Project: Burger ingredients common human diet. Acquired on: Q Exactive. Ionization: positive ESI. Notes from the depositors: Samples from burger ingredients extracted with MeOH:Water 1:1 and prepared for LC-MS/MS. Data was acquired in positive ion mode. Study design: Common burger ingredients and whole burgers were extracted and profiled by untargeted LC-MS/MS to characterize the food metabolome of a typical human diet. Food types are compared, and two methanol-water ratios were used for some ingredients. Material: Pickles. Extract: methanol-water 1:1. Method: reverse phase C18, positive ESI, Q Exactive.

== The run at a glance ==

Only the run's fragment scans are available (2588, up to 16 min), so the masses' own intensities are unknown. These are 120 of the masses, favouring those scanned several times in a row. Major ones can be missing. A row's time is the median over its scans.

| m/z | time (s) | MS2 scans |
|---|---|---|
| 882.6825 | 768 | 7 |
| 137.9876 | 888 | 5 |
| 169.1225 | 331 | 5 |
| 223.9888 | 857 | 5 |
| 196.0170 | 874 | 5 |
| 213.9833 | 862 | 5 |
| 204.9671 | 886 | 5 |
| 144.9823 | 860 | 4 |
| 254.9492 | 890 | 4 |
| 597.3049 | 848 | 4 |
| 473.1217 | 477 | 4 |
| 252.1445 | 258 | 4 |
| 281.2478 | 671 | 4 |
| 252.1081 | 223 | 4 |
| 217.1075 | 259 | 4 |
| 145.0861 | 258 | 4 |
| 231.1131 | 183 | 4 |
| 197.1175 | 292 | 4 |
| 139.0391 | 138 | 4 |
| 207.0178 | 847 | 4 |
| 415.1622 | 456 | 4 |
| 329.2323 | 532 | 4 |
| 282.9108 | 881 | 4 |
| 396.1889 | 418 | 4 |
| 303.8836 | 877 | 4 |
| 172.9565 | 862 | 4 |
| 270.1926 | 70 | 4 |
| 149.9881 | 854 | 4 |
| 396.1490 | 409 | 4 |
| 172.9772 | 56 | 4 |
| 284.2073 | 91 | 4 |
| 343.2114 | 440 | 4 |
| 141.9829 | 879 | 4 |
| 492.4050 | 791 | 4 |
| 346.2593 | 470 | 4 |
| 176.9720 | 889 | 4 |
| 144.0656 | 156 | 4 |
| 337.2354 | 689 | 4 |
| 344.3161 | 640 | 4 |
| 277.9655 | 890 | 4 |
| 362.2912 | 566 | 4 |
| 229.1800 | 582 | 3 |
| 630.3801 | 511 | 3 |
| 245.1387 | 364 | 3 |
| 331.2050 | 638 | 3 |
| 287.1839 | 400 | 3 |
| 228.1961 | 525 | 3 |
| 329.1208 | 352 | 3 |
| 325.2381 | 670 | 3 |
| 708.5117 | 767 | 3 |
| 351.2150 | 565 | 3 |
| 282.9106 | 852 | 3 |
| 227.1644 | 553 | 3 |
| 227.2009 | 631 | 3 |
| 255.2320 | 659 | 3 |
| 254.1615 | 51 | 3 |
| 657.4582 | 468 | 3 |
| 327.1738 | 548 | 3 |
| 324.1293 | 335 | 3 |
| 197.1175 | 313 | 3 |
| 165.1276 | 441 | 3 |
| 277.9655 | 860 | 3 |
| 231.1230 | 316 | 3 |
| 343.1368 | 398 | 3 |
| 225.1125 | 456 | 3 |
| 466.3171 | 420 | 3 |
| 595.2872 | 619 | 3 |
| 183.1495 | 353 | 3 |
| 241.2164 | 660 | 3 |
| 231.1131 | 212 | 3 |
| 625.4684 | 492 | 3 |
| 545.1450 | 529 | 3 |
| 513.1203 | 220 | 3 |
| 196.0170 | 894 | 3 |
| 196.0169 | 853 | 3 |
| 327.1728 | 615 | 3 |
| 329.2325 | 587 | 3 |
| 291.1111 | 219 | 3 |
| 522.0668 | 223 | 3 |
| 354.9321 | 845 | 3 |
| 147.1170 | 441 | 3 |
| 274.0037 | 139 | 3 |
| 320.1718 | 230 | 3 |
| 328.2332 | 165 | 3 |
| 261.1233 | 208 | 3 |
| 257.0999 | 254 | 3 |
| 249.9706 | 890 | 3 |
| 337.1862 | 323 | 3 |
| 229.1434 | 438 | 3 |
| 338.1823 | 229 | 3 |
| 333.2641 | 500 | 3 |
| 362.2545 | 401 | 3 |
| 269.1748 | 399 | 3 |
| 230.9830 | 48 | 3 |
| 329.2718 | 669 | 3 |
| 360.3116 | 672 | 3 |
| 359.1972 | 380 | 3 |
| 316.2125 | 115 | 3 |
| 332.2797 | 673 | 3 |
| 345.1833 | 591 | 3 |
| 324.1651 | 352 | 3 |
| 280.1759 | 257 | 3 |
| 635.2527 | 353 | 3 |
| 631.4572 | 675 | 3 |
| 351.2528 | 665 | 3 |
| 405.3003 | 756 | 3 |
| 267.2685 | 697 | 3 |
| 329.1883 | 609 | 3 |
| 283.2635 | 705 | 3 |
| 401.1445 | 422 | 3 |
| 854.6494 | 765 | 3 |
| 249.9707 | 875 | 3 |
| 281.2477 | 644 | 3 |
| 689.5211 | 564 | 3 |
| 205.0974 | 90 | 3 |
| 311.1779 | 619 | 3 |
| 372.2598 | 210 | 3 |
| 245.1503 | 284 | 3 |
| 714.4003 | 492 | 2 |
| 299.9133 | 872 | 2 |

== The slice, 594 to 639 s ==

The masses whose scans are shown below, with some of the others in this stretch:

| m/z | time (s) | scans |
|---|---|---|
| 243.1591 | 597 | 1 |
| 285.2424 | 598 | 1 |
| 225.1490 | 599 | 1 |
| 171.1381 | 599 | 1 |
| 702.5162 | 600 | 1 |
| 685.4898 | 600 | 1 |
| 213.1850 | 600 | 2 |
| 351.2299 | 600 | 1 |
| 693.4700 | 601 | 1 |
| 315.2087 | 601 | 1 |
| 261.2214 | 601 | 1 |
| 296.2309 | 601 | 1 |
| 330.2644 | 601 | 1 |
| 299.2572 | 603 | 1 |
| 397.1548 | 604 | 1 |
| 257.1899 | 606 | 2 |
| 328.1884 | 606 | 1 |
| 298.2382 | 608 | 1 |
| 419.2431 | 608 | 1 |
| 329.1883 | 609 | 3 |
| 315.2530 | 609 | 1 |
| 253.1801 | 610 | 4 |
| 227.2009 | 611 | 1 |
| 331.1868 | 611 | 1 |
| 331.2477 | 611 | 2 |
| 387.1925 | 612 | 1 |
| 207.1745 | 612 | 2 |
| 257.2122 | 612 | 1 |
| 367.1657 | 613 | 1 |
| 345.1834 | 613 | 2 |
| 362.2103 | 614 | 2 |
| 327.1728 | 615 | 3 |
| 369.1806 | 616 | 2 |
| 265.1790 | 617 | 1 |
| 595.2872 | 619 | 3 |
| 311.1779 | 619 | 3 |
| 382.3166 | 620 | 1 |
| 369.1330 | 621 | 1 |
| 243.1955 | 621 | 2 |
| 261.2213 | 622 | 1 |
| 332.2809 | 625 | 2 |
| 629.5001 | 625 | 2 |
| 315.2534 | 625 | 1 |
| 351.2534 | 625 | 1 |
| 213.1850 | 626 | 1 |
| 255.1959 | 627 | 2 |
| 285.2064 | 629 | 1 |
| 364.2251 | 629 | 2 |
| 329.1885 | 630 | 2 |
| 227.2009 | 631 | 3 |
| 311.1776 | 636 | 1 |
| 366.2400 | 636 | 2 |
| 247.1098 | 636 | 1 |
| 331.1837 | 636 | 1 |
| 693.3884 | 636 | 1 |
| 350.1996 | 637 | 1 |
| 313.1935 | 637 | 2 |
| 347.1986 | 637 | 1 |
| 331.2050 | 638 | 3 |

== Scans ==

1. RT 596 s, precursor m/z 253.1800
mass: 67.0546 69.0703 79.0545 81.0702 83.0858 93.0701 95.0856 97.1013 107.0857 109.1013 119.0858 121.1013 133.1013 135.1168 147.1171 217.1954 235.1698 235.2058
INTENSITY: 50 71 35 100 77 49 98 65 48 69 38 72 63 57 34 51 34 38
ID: Composition C15H25O3+; not identified further. (p = 0.99).
Fragment ions:
67.0546 C5H7+
69.0703 C5H9+
79.0545 C6H7+
81.0702 C6H9+
83.0858 C6H11+
93.0701 C7H9+
95.0856 C7H11+
97.1013 C7H13+
107.0857 C8H11+
109.1013 C8H13+
119.0858 C9H11+
147.1171 C11H15+
235.1698 C15H23O2+ (loss of H2O)

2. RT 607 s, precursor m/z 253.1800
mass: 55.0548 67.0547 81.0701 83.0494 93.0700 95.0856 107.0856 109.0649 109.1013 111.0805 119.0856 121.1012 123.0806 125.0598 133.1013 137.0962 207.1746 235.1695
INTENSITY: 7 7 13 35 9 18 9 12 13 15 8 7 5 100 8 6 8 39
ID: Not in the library, but it fragments like b-Caryophyllene oxide (C=C1CCC2OC2(C)CCC2C1CC2(C)C) offset by +31.9898 = +O2. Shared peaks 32, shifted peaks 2. Formula C15H24O3, [M+H]+. The formula is firmer than the structure.
Fragment ions:
55.0548 C4H7+
67.0547 C5H7+
81.0701 C6H9+
83.0494 C5H7O+
93.0700 C7H9+
95.0856 C7H11+
107.0856 C8H11+
109.0649 C7H9O+
109.1013 C8H13+
111.0805 C7H11O+
119.0856 C9H11+
123.0806 C8H11O+
125.0598 C7H9O2+
137.0962 C9H13O+
235.1695 C15H23O2+ (loss of H2O)

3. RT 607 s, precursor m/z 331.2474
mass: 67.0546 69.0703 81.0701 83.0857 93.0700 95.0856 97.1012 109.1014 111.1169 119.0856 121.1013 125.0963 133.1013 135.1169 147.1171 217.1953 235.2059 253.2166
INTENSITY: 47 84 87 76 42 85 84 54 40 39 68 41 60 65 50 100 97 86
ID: Ion C18H35O5+, likely [M+H]+ of C18H34O5; structure open. (p = 0.96).
Fragment ions:
67.0546 C5H7+
69.0703 C5H9+
81.0701 C6H9+
83.0857 C6H11+
93.0700 C7H9+
95.0856 C7H11+
97.1012 C7H13+
109.1014 C8H13+
111.1169 C8H15+
119.0856 C9H11+
125.0963 C8H13O+
147.1171 C11H15+
217.1953 C16H25+
235.2059 C16H27O+
253.2166 C16H29O2+ (loss of C2H6O3)
Ranked candidates for C18H34O5 [M+H]+:
CC(=O)OC(CCCCCCO)CCCCCCCCC(=O)O (in silico) 5%
CC(=O)OC(CCCCCCCO)CCCCCCCC(=O)O (in silico) 5%
something else 90%

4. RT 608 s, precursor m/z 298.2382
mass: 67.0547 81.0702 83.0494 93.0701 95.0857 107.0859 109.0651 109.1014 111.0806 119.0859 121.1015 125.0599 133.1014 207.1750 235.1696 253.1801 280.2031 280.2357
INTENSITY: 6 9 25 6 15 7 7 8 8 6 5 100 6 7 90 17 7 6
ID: Tentative composition C17H32NO3+. (p = 0.69).
Fragment ions:
67.0547 C5H7+
81.0702 C6H9+
83.0494 C5H7O+
93.0701 C7H9+
95.0857 C7H11+
107.0859 C8H11+
109.0651 C7H9O+
109.1014 C8H13+
111.0806 C7H11O+
119.0859 C9H11+
125.0599 C7H9O2+
207.1750 C14H23O+ (loss of C3H9NO2)
235.1696 C15H23O2+
253.1801 C15H25O3+ (loss of C2H7N)

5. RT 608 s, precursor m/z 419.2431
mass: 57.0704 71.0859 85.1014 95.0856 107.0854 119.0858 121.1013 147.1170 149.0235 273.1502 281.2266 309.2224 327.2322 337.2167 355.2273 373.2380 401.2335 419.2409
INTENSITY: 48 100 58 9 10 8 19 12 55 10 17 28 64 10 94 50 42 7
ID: Composition C24H35O6+; not identified further. (p = 0.90).
Fragment ions:
57.0704 C4H9+
71.0859 C5H11+
85.1014 C6H13+
95.0856 C7H11+
107.0854 C8H11+
119.0858 C9H11+
147.1170 C11H15+
149.0235 C8H5O3+
281.2266 C21H29+
309.2224 C22H29O+
327.2322 C22H31O2+ (loss of C2H4O4)
337.2167 C23H29O2+
355.2273 C23H31O3+ (loss of CH2O2 + H2O)
373.2380 C23H33O4+ (loss of CH2O2)
401.2335 C24H33O5+ (loss of H2O)
419.2409 C24H35O6+ precursor

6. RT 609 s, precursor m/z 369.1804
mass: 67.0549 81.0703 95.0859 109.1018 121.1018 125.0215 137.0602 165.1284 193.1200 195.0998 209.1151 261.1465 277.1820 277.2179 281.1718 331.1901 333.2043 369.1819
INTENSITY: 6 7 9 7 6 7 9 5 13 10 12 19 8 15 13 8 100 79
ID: Tentative composition C21H25N2O4+. This ion alone may not settle the call. Much of the strong signal is not assigned to this ion.

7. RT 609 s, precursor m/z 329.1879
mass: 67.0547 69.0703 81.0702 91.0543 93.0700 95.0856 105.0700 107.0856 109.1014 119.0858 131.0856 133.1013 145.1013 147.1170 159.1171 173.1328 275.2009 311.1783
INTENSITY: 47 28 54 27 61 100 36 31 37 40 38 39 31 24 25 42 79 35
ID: Precursor loses H2O to 311.1783. Small ions: 173.1328 C13H17+, 159.1171 C12H15+, 147.1170 C11H15+, 145.1013 C11H13+, 131.0856 C10H11+, 119.0858 C9H11+, 109.1014 C8H13+, 107.0856 C8H11+, 105.0700 C8H9+, 95.0856 C7H11+, 93.0700 C7H9+, 91.0543 C7H7+, 81.0702 C6H9+, 69.0703 C5H9+, 67.0547 C5H7+. Often a marker: 91.0543 (benzyl or tropylium); isomers are possible. Formula: undetermined. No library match.

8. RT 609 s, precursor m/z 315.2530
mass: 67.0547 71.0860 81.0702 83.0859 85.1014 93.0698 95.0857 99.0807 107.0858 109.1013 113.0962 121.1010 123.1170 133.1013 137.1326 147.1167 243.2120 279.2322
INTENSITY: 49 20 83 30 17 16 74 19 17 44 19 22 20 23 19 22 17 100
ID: Ion C18H35O4+, likely [M+H]+ of C18H34O4; structure open. (p = 0.93). Class: Fatty Acyls.
Fragment ions:
67.0547 C5H7+
71.0860 C5H11+
81.0702 C6H9+
83.0859 C6H11+
85.1014 C6H13+
93.0698 C7H9+
95.0857 C7H11+
99.0807 C6H11O+
107.0858 C8H11+
109.1013 C8H13+
113.0962 C7H13O+
123.1170 C9H15+
137.1326 C10H17+
147.1167 C11H15+
243.2120 C18H27+
279.2322 C18H31O2+ (loss of 2 H2O)

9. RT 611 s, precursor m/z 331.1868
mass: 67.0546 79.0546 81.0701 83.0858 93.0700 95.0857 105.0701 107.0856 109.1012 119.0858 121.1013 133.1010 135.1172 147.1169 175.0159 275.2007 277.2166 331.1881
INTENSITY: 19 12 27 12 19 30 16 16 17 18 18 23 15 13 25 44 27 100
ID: Tentative composition C18H28NaO4+. This ion alone may not settle the call. (p = 0.54).
Fragment ions:
67.0546 C5H7+
79.0546 C6H7+
81.0701 C6H9+
83.0858 C6H11+
93.0700 C7H9+
95.0857 C7H11+
105.0701 C8H9+
107.0856 C8H11+
109.1012 C8H13+
119.0858 C9H11+
147.1169 C11H15+
331.1881 C18H28NaO4+ precursor

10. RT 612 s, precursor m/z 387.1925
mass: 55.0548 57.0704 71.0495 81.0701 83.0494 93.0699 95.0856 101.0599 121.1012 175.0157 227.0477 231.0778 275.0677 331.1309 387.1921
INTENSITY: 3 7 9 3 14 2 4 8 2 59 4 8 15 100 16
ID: Tentative composition C21H27N2O5+.

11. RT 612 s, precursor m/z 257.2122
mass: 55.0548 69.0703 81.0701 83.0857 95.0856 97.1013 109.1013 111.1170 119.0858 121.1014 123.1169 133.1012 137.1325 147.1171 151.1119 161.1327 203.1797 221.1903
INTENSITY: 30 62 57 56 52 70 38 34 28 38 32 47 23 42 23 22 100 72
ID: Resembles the [M+H]+ spectrum of 16-hydroxypalmitic acid (O=C(O)CCCCCCCCCCCCCCCO, m/z 273.2424); the precursor differs by -CH4. (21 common, 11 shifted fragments) Ion C15H29O3+, neutral C15H28O3. The formula is firmer than the structure.
Fragment ions:
55.0548 C4H7+
69.0703 C5H9+
81.0701 C6H9+
83.0857 C6H11+
95.0856 C7H11+
97.1013 C7H13+
109.1013 C8H13+
111.1170 C8H15+
119.0858 C9H11+
123.1169 C9H15+
137.1325 C10H17+
161.1327 C12H17+
203.1797 C15H23+ (loss of 3 H2O)
221.1903 C15H25O+ (loss of 2 H2O)

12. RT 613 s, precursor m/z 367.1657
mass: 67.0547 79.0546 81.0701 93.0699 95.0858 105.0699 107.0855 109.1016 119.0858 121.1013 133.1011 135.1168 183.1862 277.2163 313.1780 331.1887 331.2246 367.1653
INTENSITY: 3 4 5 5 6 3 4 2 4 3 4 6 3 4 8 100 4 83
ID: Ion C18H29ClNaO4+, likely [M+Na]+ of C18H29ClO4; structure open. A better scan would help confirm this. (p = 0.75).
Fragment ions:
79.0546 C6H7+
81.0701 C6H9+
93.0699 C7H9+
95.0858 C7H11+
107.0855 C8H11+
331.1887 C18H28NaO4+ (loss of HCl)
367.1653 C18H29ClNaO4+ precursor

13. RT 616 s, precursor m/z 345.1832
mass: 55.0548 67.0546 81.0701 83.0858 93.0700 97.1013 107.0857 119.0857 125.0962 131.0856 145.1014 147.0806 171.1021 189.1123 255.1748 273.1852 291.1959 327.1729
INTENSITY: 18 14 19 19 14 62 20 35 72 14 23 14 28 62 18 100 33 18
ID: Comes out with scan 12, and the two masses fit one molecule, C18H29ClO4, as [M+Na]+ there and [M+H]+ here. Without that clue: Precursor loses H2O to 327.1729. Small ions: 171.1021 C9H15O3+, 145.1014 C11H13+, 131.0856 C10H11+, 125.0962 C8H13O+, 119.0857 C9H11+, 107.0857 C8H11+, 97.1013 C7H13+, 93.0700 C7H9+, 83.0858 C6H11+, 81.0701 C6H9+, 67.0546 C5H7+, 55.0548 C4H7+. Formula candidates: C18H30ClO4+, score 0.08. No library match.

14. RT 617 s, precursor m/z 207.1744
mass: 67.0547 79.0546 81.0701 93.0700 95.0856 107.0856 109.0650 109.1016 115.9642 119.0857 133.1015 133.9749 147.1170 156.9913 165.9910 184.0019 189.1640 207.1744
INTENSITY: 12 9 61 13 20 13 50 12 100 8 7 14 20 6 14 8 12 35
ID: Composition C14H23O+; not identified further. (p = 1.00).
Fragment ions:
67.0547 C5H7+
79.0546 C6H7+
81.0701 C6H9+
93.0700 C7H9+
95.0856 C7H11+
107.0856 C8H11+
109.0650 C7H9O+ (loss of C7H14)
109.1016 C8H13+ (loss of C6H10O)
119.0857 C9H11+ (loss of C5H12O)
147.1170 C11H15+ (loss of C3H8O)
189.1640 C14H21+ (loss of H2O)
207.1744 C14H23O+ precursor
Ranked candidates for C14H22O [M+H]+:
tetradeca-3,5,7-trien-2-one, CCCCCCC=CC=CC=CC(C)=O 13%
something else 87%

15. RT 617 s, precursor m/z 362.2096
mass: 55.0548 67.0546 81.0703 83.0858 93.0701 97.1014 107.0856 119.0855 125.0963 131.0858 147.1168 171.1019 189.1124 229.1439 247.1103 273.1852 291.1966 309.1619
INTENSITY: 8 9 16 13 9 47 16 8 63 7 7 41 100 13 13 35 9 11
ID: Appears at about the same time as scan 12, and the two masses fit one molecule, C18H29ClO4, as [M+Na]+ there and [M+NH4]+ here. From this scan alone: Formula candidates: C17H33NO5P+, score 0.52. If right, neutral C17H32NO5P, [M+H]+. Assuming C17H33NO5P+: fragments: 309.1619 C17H26O3P+, 247.1103 C11H20O4P+, 147.1168 C11H15+, 131.0858 C10H11+, 125.0963 C8H13O+, 119.0855 C9H11+, 107.0856 C8H11+, 97.1014 C7H13+, 93.0701 C7H9+, 83.0858 C6H11+, 81.0703 C6H9+, 67.0546 C5H7+, 55.0548 C4H7+. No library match.

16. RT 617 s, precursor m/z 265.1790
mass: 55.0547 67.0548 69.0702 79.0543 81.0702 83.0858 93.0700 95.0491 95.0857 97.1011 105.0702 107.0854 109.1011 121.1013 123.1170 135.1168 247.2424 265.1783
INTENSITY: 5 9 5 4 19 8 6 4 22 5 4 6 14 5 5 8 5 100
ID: Tentative composition C14H26NaO3+. (p = 0.59).
Fragment ions:
55.0547 C4H7+
67.0548 C5H7+
69.0702 C5H9+
79.0543 C6H7+
81.0702 C6H9+
83.0858 C6H11+
93.0700 C7H9+
95.0491 C6H7O+
95.0857 C7H11+
97.1011 C7H13+
105.0702 C8H9+
107.0854 C8H11+
109.1011 C8H13+
123.1170 C9H15+
265.1783 C14H26NaO3+ precursor

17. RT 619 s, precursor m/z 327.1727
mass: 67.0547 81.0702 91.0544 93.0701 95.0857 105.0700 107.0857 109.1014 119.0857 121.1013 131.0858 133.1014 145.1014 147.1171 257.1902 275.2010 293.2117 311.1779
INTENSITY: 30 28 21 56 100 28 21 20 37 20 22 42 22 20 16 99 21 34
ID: Tentative composition C18H28ClO3+. A better scan would help confirm this. (p = 0.75).
Fragment ions:
67.0547 C5H7+
81.0702 C6H9+
91.0544 C7H7+
93.0701 C7H9+
95.0857 C7H11+
105.0700 C8H9+
107.0857 C8H11+
109.1014 C8H13+
119.0857 C9H11+
131.0858 C10H11+
145.1014 C11H13+
147.1171 C11H15+
257.1902 C18H25O+
275.2010 C18H27O2+ (loss of HClO)

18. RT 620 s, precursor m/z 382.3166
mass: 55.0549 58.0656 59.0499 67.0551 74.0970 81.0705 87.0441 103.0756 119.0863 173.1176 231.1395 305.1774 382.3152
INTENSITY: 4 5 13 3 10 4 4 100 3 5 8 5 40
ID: Tentative composition C19H44NO6+. (p = 0.59).
Fragment ions:
55.0549 C4H7+
59.0499 C3H7O+
103.0756 C5H11O2+
173.1176 C9H17O3+
382.3152 C19H44NO6+ precursor
Ranked candidates for C19H40O6 [M+NH4]+:
CCCCCCCCOCCOCCOCCOCCOCCOC 40%
something else 60%

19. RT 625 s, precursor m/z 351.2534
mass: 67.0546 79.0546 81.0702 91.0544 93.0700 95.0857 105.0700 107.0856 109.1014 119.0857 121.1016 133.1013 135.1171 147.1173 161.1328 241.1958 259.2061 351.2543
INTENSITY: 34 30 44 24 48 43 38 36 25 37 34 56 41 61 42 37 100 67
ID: Composition C21H35O4+; not identified further. (p = 1.00).
Fragment ions:
67.0546 C5H7+
79.0546 C6H7+
81.0702 C6H9+
91.0544 C7H7+
93.0700 C7H9+
95.0857 C7H11+
105.0700 C8H9+
107.0856 C8H11+
109.1014 C8H13+
119.0857 C9H11+
147.1173 C11H15+
161.1328 C12H17+
241.1958 C18H25+
259.2061 C18H27O+ (loss of C3H8O3)
351.2543 C21H35O4+ precursor

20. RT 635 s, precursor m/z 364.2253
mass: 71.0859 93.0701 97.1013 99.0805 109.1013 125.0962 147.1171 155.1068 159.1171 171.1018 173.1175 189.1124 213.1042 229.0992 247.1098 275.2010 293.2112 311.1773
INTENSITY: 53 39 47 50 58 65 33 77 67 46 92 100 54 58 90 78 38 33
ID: Tentative composition C18H35ClNO4+. (p = 0.74).
Fragment ions:
71.0859 C5H11+
93.0701 C7H9+
97.1013 C7H13+
99.0805 C6H11O+
109.1013 C8H13+
125.0962 C8H13O+
147.1171 C11H15+
155.1068 C9H15O2+
159.1171 C12H15+
171.1018 C9H15O3+
173.1175 C9H17O3+
189.1124 C9H17O4+
247.1098 C12H20ClO3+
311.1773 C18H28ClO2+ (loss of 2 H2O + NH3)

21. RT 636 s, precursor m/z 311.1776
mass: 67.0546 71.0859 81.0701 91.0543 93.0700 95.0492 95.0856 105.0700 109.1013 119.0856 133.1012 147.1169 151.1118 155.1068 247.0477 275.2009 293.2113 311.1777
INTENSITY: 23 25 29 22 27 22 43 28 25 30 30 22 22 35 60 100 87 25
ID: Precursor loses HCl to 275.2009. Small ions: 155.1068 C9H15O2+, 151.1118 C10H15O+, 147.1169 C11H15+, 119.0856 C9H11+, 109.1013 C8H13+, 105.0700 C8H9+, 95.0856 C7H11+, 95.0492 C6H7O+, 93.0700 C7H9+, 91.0543 C7H7+, 81.0701 C6H9+, 71.0859 C5H11+, 67.0546 C5H7+. Often a marker: 91.0543 (benzyl or tropylium); isomers are possible. Formula: undetermined. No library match.

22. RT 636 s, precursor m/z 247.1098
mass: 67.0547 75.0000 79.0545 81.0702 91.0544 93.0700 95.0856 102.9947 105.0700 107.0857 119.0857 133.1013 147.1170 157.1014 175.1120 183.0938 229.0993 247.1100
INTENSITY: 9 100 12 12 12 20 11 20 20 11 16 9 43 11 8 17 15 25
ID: Tentative composition C12H20ClO3+. (p = 0.54).
Fragment ions:
67.0547 C5H7+
75.0000 C3H4Cl+
79.0545 C6H7+
81.0702 C6H9+
91.0544 C7H7+
93.0700 C7H9+
95.0856 C7H11+
102.9947 C4H4ClO+
105.0700 C8H9+
107.0857 C8H11+
119.0857 C9H11+
147.1170 C11H15+
157.1014 C12H13+
175.1120 C12H15O+
183.0938 C11H16Cl+ (loss of CH2O2 + H2O)
229.0993 C12H18ClO2+ (loss of H2O)
247.1100 C12H20ClO3+ precursor

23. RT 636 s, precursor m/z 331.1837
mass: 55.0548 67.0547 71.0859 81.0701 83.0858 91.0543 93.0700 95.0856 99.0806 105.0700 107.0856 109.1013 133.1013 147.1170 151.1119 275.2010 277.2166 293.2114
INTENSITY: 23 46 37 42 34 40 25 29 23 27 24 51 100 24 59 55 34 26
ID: Small ions: 151.1119 C10H15O+, 147.1170 C11H15+, 109.1013 C8H13+, 107.0856 C8H11+, 105.0700 C8H9+, 99.0806 C6H11O+, 95.0856 C7H11+, 93.0700 C7H9+, 91.0543 C7H7+, 83.0858 C6H11+, 81.0701 C6H9+, 71.0859 C5H11+, 67.0547 C5H7+, 55.0548 C4H7+. Often a marker: 91.0543 (benzyl or tropylium); isomers are possible. Formula: undetermined. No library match.

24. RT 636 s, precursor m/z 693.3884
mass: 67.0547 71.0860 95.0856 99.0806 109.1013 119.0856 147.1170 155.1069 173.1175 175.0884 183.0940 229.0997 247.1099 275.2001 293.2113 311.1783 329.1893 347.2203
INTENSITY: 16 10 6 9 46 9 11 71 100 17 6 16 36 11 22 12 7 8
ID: Small ions: 173.1175 C9H17O3+, 155.1069 C9H15O2+, 147.1170 C11H15+, 119.0856 C9H11+, 109.1013 C8H13+, 99.0806 C6H11O+, 95.0856 C7H11+, 71.0860 C5H11+, 67.0547 C5H7+. Formula: undetermined. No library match.

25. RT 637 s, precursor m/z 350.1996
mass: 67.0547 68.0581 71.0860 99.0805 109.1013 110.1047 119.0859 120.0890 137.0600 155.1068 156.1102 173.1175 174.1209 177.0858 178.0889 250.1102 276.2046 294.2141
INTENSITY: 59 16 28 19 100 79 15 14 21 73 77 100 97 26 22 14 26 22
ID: Small ions: 173.1175 C9H17O3+, 155.1068 C9H15O2+, 119.0859 C9H11+, 109.1013 C8H13+, 99.0805 C6H11O+, 71.0860 C5H11+, 67.0547 C5H7+. Formula: undetermined. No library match.

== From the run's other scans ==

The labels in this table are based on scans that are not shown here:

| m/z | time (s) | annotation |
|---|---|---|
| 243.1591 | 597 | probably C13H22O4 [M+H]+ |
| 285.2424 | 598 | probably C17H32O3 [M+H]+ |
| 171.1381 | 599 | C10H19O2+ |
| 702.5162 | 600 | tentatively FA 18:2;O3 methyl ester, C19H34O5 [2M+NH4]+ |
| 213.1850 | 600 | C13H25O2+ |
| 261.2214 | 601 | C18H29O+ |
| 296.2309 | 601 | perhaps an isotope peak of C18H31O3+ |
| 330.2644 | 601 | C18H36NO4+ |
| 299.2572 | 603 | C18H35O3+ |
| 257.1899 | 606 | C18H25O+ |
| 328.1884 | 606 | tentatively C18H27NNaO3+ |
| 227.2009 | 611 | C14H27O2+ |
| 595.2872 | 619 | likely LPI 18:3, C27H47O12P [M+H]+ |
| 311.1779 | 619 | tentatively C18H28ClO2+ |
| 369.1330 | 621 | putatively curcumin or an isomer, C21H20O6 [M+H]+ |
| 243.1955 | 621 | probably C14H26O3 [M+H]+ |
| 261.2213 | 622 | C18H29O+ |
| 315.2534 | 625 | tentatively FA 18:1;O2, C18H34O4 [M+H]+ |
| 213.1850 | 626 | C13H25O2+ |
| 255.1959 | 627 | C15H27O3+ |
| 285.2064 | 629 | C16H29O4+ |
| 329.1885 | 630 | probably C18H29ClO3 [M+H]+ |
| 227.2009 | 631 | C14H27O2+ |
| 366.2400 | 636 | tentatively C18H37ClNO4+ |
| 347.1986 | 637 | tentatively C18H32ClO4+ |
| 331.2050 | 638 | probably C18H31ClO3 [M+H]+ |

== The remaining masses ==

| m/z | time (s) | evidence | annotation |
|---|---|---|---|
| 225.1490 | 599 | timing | probably [M+H-H2O]+ of the molecule that gives 243.1591 (C13H22O4) |
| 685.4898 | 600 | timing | probably [2M+H]+ of the molecule that gives 702.5162 (tentatively FA 18:2;O3 methyl ester) |
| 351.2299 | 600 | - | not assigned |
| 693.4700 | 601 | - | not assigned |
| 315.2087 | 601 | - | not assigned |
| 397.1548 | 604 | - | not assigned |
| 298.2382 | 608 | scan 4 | tentatively C17H32NO3+ |
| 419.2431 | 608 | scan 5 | C24H35O6+ |
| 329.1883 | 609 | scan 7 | not assigned |
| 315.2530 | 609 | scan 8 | probably C18H34O4 [M+H]+ |
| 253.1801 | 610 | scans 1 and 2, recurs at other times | probably C15H24O3 [M+H]+ (perhaps background, or a peak's tail) |
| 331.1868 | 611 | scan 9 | tentatively C18H28NaO4+ |
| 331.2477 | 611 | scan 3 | probably C18H34O5 [M+H]+ |
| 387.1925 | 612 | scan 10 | tentatively C21H27N2O5+ |
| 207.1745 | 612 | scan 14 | C14H23O+ |
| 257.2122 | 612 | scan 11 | probably C15H28O3 [M+H]+ |
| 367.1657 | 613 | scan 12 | probably C18H29ClO4 [M+Na]+ |
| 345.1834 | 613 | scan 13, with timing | probably [M+H]+ of the molecule that gives 367.1657 (C18H29ClO4) |
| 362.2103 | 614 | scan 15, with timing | probably [M+NH4]+ of the molecule that gives 367.1657 (C18H29ClO4) |
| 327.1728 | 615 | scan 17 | tentatively C18H28ClO3+ |
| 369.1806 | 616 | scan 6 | tentatively C21H25N2O4+ (the spectrum may be mixed) |
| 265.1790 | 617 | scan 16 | tentatively C14H26NaO3+ |
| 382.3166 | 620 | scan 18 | tentatively C19H44NO6+ |
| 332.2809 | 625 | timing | probably [M+NH4]+ of the molecule that gives 315.2534 (tentatively FA 18:1;O2) |
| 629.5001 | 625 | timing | probably [2M+H]+ of the molecule that gives 315.2534 (tentatively FA 18:1;O2) |
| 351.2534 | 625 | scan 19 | C21H35O4+ |
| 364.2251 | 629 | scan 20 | tentatively C18H35ClNO4+ |
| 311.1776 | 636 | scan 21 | not assigned |
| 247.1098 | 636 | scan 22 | tentatively C12H20ClO3+ |
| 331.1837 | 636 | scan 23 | not assigned |
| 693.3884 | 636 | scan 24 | not assigned |
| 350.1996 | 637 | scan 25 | not assigned |
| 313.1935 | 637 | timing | probably [M+H-H2O]+ of the molecule that gives 331.2050 (C18H31ClO3) |

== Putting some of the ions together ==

- At 597 s, 2 masses probably come from one molecule, C13H22O4: 243.1591 [M+H]+ and 225.1490 [M+H-H2O]+.
- At 600 s, 2 masses probably come from one molecule, tentatively FA 18:2;O3 methyl ester (C19H34O5): 702.5162 [2M+NH4]+ and 685.4898 [2M+H]+.
- At 613 s, 3 masses probably come from one molecule, C18H29ClO4: 367.1657 [M+Na]+, 345.1834 [M+H]+ and 362.2103 [M+NH4]+.
- At 625 s, 3 masses probably come from one molecule, tentatively FA 18:1;O2 (C18H34O4): 315.2534 [M+H]+, 332.2809 [M+NH4]+ and 629.5001 [2M+H]+.
- At 638 s, 2 masses probably come from one molecule, C18H31ClO3: 331.2050 [M+H]+ and 313.1935 [M+H-H2O]+.